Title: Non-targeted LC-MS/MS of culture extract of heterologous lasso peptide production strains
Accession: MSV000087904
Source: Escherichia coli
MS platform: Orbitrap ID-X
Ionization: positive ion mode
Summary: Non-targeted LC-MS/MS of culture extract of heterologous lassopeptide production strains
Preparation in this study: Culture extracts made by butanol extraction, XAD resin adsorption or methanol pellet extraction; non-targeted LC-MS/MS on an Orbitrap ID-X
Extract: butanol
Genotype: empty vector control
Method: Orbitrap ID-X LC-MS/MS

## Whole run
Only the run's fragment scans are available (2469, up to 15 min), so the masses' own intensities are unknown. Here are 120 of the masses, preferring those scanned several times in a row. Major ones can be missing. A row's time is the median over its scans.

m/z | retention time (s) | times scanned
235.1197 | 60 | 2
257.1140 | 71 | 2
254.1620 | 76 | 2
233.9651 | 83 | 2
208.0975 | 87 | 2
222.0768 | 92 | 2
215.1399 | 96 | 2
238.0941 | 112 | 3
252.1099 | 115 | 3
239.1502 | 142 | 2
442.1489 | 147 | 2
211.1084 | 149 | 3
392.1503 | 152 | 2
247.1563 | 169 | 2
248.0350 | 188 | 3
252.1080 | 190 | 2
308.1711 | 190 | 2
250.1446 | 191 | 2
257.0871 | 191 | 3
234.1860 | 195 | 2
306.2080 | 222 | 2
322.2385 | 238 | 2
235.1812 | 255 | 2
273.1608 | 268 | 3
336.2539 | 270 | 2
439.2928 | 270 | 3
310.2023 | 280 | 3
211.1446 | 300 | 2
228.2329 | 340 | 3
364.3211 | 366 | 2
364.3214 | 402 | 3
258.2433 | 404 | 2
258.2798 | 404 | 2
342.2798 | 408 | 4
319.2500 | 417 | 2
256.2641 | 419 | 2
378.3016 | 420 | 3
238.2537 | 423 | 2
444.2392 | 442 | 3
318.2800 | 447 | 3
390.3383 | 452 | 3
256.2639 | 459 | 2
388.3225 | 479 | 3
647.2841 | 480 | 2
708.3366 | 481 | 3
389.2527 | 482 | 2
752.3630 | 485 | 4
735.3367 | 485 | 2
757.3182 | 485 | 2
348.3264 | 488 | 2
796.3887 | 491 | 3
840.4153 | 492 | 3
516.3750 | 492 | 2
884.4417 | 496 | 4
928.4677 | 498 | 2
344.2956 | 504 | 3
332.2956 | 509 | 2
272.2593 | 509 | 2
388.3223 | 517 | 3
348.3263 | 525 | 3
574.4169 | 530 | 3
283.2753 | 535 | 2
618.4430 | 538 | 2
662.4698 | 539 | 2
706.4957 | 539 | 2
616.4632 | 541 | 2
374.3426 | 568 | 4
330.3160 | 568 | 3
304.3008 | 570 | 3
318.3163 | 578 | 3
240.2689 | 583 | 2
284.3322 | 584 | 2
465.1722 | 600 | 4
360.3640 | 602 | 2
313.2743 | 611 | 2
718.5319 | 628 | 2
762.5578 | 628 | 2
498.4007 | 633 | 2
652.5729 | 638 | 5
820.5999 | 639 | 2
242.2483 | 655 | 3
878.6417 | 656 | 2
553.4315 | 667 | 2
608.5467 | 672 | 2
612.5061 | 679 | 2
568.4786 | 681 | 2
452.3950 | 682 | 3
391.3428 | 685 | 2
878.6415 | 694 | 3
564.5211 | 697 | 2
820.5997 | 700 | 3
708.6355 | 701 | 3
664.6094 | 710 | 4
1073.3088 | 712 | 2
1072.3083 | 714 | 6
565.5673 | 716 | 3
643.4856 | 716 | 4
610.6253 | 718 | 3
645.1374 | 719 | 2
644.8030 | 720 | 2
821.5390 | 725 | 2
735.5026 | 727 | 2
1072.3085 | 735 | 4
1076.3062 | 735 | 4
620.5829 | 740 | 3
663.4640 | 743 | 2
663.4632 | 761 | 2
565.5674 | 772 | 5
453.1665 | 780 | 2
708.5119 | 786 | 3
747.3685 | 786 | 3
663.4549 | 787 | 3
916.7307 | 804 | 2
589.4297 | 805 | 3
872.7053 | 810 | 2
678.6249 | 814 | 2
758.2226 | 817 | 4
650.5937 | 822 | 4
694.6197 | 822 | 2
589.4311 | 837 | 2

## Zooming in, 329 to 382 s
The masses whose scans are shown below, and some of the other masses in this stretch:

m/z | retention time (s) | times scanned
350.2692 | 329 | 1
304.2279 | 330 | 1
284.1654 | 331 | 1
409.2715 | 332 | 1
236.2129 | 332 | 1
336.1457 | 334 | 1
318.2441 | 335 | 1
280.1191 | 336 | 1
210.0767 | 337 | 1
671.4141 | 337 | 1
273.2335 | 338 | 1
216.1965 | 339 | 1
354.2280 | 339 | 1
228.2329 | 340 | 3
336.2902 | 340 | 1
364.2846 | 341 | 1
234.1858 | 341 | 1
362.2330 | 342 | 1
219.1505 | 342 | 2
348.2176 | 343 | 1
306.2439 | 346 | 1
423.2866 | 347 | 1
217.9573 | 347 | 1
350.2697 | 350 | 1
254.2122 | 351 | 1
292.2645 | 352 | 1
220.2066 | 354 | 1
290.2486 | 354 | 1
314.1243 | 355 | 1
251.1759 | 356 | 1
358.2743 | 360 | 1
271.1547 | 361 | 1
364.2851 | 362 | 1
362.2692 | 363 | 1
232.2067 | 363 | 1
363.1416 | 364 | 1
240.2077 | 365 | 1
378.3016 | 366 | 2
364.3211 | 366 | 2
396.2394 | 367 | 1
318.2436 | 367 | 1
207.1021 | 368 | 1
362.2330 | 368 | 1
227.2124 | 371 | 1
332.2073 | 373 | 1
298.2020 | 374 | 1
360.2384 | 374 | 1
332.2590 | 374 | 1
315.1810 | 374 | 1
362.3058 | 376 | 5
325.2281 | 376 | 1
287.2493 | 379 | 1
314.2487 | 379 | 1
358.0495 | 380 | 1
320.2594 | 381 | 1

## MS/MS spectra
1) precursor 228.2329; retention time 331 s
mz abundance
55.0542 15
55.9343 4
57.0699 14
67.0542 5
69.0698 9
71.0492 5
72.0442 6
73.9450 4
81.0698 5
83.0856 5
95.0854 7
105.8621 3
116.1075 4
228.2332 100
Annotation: Likely formula C14H29NO ([M+H]+, ion C14H30NO+).
Peak formulas, by exact mass:
228.2332 precursor
116.1075 C6H14NO+
95.0854 C7H11+
83.0856 C6H11+
81.0698 C6H9+
72.0442 C3H6NO+
71.0492 C4H7O+
69.0698 C5H9+
67.0542 C5H7+
57.0699 C4H9+
55.0542 C4H7+

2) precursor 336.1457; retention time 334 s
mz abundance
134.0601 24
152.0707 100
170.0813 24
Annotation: Best ion formula, uncertain: C17H22NO6+.
Peak formulas, by exact mass:
170.0813 C8H12NO3+
152.0707 C8H10NO2+
134.0601 C8H8NO+

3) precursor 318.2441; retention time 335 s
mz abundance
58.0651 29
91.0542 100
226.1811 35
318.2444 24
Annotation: The ion is C20H32NO2+.
Peak formulas, by exact mass:
318.2444 precursor
226.1811 C13H24NO2+ (loss of C7H8)
91.0542 C7H7+
58.0651 C3H8N+

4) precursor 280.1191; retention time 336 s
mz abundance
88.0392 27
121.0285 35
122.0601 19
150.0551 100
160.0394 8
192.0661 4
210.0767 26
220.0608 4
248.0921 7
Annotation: Likely formula C14H17NO5 ([M+H]+, ion C14H18NO5+).
Peak formulas, by exact mass:
248.0921 C13H14NO4+ (loss of CH4O)
220.0608 C11H10NO4+ (loss of C3H8O)
210.0767 C10H12NO4+ (loss of C4H6O)
192.0661 C10H10NO3+ (loss of C4H8O2)
160.0394 C9H6NO2+
150.0551 C8H8NO2+
122.0601 C7H8NO+
121.0285 C7H5O2+
88.0392 C3H6NO2+

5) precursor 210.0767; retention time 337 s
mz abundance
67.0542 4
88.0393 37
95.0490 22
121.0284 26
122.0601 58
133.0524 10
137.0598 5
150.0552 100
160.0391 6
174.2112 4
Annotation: The ion is C10H12NO4+.
Peak formulas, by exact mass:
160.0391 C9H6NO2+
150.0552 C8H8NO2+ (loss of C2H4O2)
137.0598 C8H9O2+ (loss of C2H3NO2)
122.0601 C7H8NO+ (loss of C3H4O3)
121.0284 C7H5O2+ (loss of C3H7NO2)
95.0490 C6H7O+
88.0393 C3H6NO2+
67.0542 C5H7+

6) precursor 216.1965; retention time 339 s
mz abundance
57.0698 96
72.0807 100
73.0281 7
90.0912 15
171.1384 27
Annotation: The ion is C12H26NO2+.
Peak formulas, by exact mass:
171.1384 C10H19O2+ (loss of C2H7N)
90.0912 C4H12NO+
73.0281 C3H5O2+
72.0807 C4H10N+
57.0698 C4H9+

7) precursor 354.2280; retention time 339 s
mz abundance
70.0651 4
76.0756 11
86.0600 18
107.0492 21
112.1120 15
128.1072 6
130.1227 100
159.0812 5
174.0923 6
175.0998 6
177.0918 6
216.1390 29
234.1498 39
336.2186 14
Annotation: Likely formula C19H31NO5 ([M+H]+, ion C19H32NO5+).
Peak formulas, by exact mass:
177.0918 C11H13O2+
159.0812 C11H11O+
130.1227 C7H16NO+
128.1072 C7H14NO+
112.1120 C7H14N+
107.0492 C7H7O+
86.0600 C4H8NO+
76.0756 C3H10NO+
70.0651 C4H8N+

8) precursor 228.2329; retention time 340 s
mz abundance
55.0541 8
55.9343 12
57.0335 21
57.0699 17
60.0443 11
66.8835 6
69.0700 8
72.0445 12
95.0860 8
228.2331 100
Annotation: Likely formula C14H29NO ([M+H]+, ion C14H30NO+).
Peak formulas, by exact mass:
228.2331 precursor
95.0860 C7H11+
72.0445 C3H6NO+
69.0700 C5H9+
60.0443 C2H6NO+
57.0699 C4H9+
57.0335 C3H5O+
55.0541 C4H7+

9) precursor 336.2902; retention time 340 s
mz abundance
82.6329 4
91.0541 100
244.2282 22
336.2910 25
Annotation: The ion is C21H38NO2+.
Peak formulas, by exact mass:
336.2910 precursor
91.0541 C7H7+

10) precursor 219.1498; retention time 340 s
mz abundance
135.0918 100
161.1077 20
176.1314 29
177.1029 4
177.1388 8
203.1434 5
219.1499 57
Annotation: Best ion formula, uncertain: C13H19N2O+.
Peak formulas, by exact mass:
219.1499 precursor
177.1388 C11H17N2+ (loss of C2H2O)
177.1029 C10H13N2O+ (loss of C3H6)
176.1314 C11H16N2+•
161.1077 C10H13N2+ (loss of C3H6O)
135.0918 C8H11N2+ (loss of C5H8O)

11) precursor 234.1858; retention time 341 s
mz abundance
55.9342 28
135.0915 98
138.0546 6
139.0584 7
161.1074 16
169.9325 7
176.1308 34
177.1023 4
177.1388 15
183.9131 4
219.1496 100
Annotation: Best ion formula, uncertain: C15H24NO+. Much of the strong signal is not assigned to this ion.

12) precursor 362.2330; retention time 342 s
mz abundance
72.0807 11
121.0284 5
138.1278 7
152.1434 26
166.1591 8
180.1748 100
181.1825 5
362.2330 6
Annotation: The ion is C21H32NO4+.
Peak formulas, by exact mass:
362.2330 precursor
180.1748 C12H22N+
166.1591 C11H20N+
152.1434 C10H18N+
138.1278 C9H16N+
121.0284 C7H5O2+
72.0807 C4H10N+

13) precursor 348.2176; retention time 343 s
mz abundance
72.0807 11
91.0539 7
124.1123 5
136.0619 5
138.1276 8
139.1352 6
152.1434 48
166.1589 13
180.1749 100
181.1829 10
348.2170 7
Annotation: Best ion formula, uncertain: C20H30NO4+.
Peak formulas, by exact mass:
348.2170 precursor
180.1749 C12H22N+
166.1589 C11H20N+
152.1434 C10H18N+
138.1276 C9H16N+
124.1123 C8H14N+
91.0539 C7H7+
72.0807 C4H10N+

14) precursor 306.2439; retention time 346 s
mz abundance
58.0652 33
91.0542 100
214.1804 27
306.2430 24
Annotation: Likely formula C19H32NO2 ([M]+, ion C19H32NO2+).
Chance of each structure for C19H32NO2 [M]+:
C[N+](C)(CCCCCCCCCC(=O)O)Cc1ccccc1 (in silico): 0.21
other: 0.79
Peak formulas, by exact mass:
306.2430 precursor
214.1804 C12H24NO2+ (loss of C7H8)
91.0542 C7H7+
58.0652 C3H8N+

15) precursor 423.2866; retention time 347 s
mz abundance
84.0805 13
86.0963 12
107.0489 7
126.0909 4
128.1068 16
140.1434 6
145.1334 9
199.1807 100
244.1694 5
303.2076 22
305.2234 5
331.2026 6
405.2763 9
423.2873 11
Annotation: The ion is C23H39N2O5+.
Peak formulas, by exact mass:
423.2873 precursor
305.2234 C18H29N2O2+
303.2076 C18H27N2O2+
244.1694 C16H22NO+
199.1807 C11H23N2O+
145.1334 C7H17N2O+
140.1434 C9H18N+
128.1068 C7H14NO+
126.0909 C7H12NO+
107.0489 C7H7O+
86.0963 C5H12N+
84.0805 C5H10N+

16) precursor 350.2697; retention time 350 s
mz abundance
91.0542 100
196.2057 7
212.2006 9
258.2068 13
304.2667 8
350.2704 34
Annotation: The ion is C21H36NO3+.
Peak formulas, by exact mass:
350.2704 precursor
258.2068 C14H28NO3+ (loss of C7H8)
212.2006 C13H26NO+
196.2057 C13H26N+
91.0542 C7H7+

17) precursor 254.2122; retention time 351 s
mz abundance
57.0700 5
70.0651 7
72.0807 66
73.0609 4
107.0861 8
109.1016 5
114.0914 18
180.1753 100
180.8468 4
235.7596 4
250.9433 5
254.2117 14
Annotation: The ion is C15H28NO2+.
Peak formulas, by exact mass:
254.2117 precursor
180.1753 C12H22N+ (loss of C3H6O2)
114.0914 C6H12NO+
109.1016 C8H13+
107.0861 C8H11+
72.0807 C4H10N+
70.0651 C4H8N+
57.0700 C4H9+

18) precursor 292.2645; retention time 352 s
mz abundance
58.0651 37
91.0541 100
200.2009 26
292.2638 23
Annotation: Likely formula C19H34NO ([M]+, ion C19H34NO+).
Chance of each structure for C19H34NO [M]+:
C[N+](C)(CCCCCCCCCCO)Cc1ccccc1 (in silico): 0.22
other: 0.78
Peak formulas, by exact mass:
292.2638 precursor
200.2009 C12H26NO+ (loss of C7H8)
91.0541 C7H7+
58.0651 C3H8N+

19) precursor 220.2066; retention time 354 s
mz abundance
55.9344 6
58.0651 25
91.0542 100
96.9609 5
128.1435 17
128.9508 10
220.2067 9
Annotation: The ion is C15H26N+.
Peak formulas, by exact mass:
220.2067 precursor
128.1435 C8H18N+ (loss of C7H8)
91.0542 C7H7+
58.0651 C3H8N+

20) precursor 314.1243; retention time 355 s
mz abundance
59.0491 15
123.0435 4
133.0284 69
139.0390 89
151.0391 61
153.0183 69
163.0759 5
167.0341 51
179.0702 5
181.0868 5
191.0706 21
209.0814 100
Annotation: The ion is C14H20NO7+.
Peak formulas, by exact mass:
209.0814 C11H13O4+
191.0706 C11H11O3+
181.0868 C10H13O3+
179.0702 C10H11O3+
167.0341 C8H7O4+
163.0759 C10H11O2+
153.0183 C7H5O4+
151.0391 C8H7O3+
139.0390 C7H7O3+
133.0284 C8H5O2+
123.0435 C7H7O2+
59.0491 C3H7O+

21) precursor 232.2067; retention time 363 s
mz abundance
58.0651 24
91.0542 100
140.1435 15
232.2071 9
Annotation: The ion is C16H26N+.
Peak formulas, by exact mass:
232.2071 precursor
140.1435 C9H18N+ (loss of C7H8)
91.0542 C7H7+
58.0651 C3H8N+

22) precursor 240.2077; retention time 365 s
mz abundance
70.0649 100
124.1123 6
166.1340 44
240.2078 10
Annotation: Ranked ion formulas (unconfirmed): C13H26N3O+, score 0.81. If right, neutral C13H25N3O, [M+H]+. Assuming C13H26N3O+: fragment formulas: 166.1340 C9H16N3+, 124.1123 C8H14N+, 70.0649 C4H8N+.

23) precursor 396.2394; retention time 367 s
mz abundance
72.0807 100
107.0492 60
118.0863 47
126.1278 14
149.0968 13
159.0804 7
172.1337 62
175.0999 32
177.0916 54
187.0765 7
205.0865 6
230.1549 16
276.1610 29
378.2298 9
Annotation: Best ion formula, uncertain: C21H34NO6+.
Peak formulas, by exact mass:
205.0865 C12H13O3+
177.0916 C11H13O2+
175.0999 C11H13NO+•
172.1337 C9H18NO2+
159.0804 C11H11O+
149.0968 C10H13O+
126.1278 C8H16N+
118.0863 C5H12NO2+
107.0492 C7H7O+
72.0807 C4H10N+

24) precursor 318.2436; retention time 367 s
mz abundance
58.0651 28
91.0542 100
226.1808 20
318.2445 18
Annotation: The ion is C20H32NO2+.
Peak formulas, by exact mass:
318.2445 precursor
226.1808 C13H24NO2+ (loss of C7H8)
91.0542 C7H7+
58.0651 C3H8N+

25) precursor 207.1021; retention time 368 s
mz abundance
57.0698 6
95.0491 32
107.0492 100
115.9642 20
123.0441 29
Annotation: The ion is C12H15O3+.
Peak formulas, by exact mass:
123.0441 C7H7O2+ (loss of C5H8O)
107.0492 C7H7O+
95.0491 C6H7O+
57.0698 C4H9+

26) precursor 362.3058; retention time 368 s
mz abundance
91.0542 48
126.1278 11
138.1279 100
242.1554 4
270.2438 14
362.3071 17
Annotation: The ion is C23H40NO2+.
Peak formulas, by exact mass:
362.3071 precursor
138.1279 C9H16N+
126.1278 C8H16N+
91.0542 C7H7+

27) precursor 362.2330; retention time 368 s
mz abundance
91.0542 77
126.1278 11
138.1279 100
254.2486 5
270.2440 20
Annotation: Best ion formula, uncertain: C21H32NO4+.
Peak formulas, by exact mass:
138.1279 C9H16N+
126.1278 C8H16N+
91.0542 C7H7+

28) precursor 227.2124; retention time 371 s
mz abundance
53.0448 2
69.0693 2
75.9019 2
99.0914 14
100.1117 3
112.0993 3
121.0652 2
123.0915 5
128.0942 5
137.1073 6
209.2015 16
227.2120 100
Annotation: Best ion formula, uncertain: C13H27N2O+.
Peak formulas, by exact mass:
227.2120 precursor
209.2015 C13H25N2+ (loss of H2O)
123.0915 C7H11N2+
121.0652 C8H9O+
100.1117 C6H14N+
99.0914 C5H11N2+
69.0693 C5H9+

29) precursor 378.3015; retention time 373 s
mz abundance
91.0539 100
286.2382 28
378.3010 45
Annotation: Likely formula C23H40NO3 ([M]+, ion C23H40NO3+).
Chance of each structure for C23H40NO3 [M]+:
C[N+](C)(CCCCCCCCCCCCC(O)C(=O)O)Cc1ccccc1 (in silico): 0.15
other: 0.85
Peak formulas, by exact mass:
378.3010 precursor
286.2382 C16H32NO3+ (loss of C7H8)
91.0539 C7H7+

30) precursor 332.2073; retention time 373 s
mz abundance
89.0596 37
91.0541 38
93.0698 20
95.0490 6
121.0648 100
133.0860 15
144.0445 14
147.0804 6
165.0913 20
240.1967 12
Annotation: The ion is C16H30NO6+.
Peak formulas, by exact mass:
240.1967 C14H26NO2+ (loss of C2H4O4)
165.0913 C10H13O2+
147.0804 C10H11O+
133.0860 C6H13O3+
121.0648 C8H9O+
95.0490 C6H7O+
93.0698 C7H9+
91.0541 C7H7+
89.0596 C4H9O2+

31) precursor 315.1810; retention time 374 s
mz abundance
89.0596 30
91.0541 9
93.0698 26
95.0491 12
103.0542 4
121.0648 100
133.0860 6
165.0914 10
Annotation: The ion is C16H27O6+. Likely class: Phenol ethers.
Peak formulas, by exact mass:
165.0914 C10H13O2+
133.0860 C6H13O3+
121.0648 C8H9O+
103.0542 C8H7+
95.0491 C6H7O+
93.0698 C7H9+
91.0541 C7H7+
89.0596 C4H9O2+

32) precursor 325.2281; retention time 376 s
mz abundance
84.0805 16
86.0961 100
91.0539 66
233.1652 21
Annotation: Putatively Denatonium (C21H29N2O, [M]+): C(C(=O)Nc1c(C)cccc1C)[N+](CC)(CC)Cc1ccccc1 Stereochemistry is not determined.
Peak formulas, by exact mass:
233.1652 C14H21N2O+ (loss of C7H8)
91.0539 C7H7+ benzyl/tropylium
86.0961 C5H12N+
84.0805 C5H10N+

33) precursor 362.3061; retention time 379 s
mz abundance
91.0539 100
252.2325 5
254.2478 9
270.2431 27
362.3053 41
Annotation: The ion is C23H40NO2+.
Peak formulas, by exact mass:
362.3053 precursor
270.2431 C16H32NO2+ (loss of C7H8)
254.2478 C16H32NO+
252.2325 C16H30NO+
91.0539 C7H7+

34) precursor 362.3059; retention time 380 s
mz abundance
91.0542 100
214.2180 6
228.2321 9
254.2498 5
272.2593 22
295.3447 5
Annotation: The ion is C23H40NO2+.
Chance of each structure for C23H40NO2 [M]+:
C[N+](C)(CCCCCCCCCCCCCC(=O)O)Cc1ccccc1: 0.25
other: 0.75
Peak formulas, by exact mass:
272.2593 C16H34NO2+ (loss of C7H6)
228.2321 C14H30NO+
91.0542 C7H7+

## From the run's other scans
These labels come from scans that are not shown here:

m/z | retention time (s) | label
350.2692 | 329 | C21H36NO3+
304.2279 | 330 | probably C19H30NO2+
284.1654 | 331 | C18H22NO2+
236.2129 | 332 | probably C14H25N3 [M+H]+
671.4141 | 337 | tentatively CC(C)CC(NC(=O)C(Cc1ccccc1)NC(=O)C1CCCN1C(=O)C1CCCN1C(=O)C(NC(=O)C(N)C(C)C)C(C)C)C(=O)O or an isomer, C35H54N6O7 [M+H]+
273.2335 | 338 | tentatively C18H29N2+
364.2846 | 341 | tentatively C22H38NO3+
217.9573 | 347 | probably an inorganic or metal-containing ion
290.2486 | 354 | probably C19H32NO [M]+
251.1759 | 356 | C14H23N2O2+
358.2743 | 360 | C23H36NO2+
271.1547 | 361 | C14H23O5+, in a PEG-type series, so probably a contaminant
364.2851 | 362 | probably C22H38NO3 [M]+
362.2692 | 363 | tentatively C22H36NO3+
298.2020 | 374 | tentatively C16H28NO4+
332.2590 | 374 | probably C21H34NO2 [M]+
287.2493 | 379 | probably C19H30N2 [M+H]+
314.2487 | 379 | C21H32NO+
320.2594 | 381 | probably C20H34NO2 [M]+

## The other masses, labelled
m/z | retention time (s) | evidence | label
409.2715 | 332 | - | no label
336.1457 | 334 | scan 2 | tentatively C17H22NO6+
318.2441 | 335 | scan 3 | C20H32NO2+
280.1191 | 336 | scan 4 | probably C14H17NO5 [M+H]+
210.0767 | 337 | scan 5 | C10H12NO4+
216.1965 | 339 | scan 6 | C12H26NO2+
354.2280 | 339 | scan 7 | probably C19H31NO5 [M+H]+
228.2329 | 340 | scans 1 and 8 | probably C14H29NO [M+H]+
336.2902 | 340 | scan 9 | C21H38NO2+
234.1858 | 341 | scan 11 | tentatively C15H24NO+ (the spectrum may be mixed)
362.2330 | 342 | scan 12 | C21H32NO4+
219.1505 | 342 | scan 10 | tentatively C13H19N2O+
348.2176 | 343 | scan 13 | tentatively C20H30NO4+
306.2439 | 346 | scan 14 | probably C19H32NO2 [M]+
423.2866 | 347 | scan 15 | C23H39N2O5+
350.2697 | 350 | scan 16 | C21H36NO3+
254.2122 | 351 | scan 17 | C15H28NO2+
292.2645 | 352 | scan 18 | probably C19H34NO [M]+
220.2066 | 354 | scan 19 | C15H26N+
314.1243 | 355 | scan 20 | C14H20NO7+
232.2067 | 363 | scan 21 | C16H26N+
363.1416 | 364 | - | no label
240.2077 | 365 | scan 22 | no label
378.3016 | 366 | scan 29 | probably C23H40NO3 [M]+
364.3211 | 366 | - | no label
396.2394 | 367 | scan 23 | tentatively C21H34NO6+
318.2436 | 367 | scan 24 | C20H32NO2+
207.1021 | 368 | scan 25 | C12H15O3+
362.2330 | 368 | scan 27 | tentatively C21H32NO4+
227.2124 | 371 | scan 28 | tentatively C13H27N2O+
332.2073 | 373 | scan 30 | C16H30NO6+, in a PEG-type series, so probably a contaminant
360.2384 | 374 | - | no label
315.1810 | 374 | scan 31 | C16H27O6+, in a PEG-type series, so probably a contaminant
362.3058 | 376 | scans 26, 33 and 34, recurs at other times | C23H40NO2+ (perhaps background, or a peak's tail)
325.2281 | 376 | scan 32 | putatively Denatonium, C21H29N2O [M]+, usually a lab contaminant
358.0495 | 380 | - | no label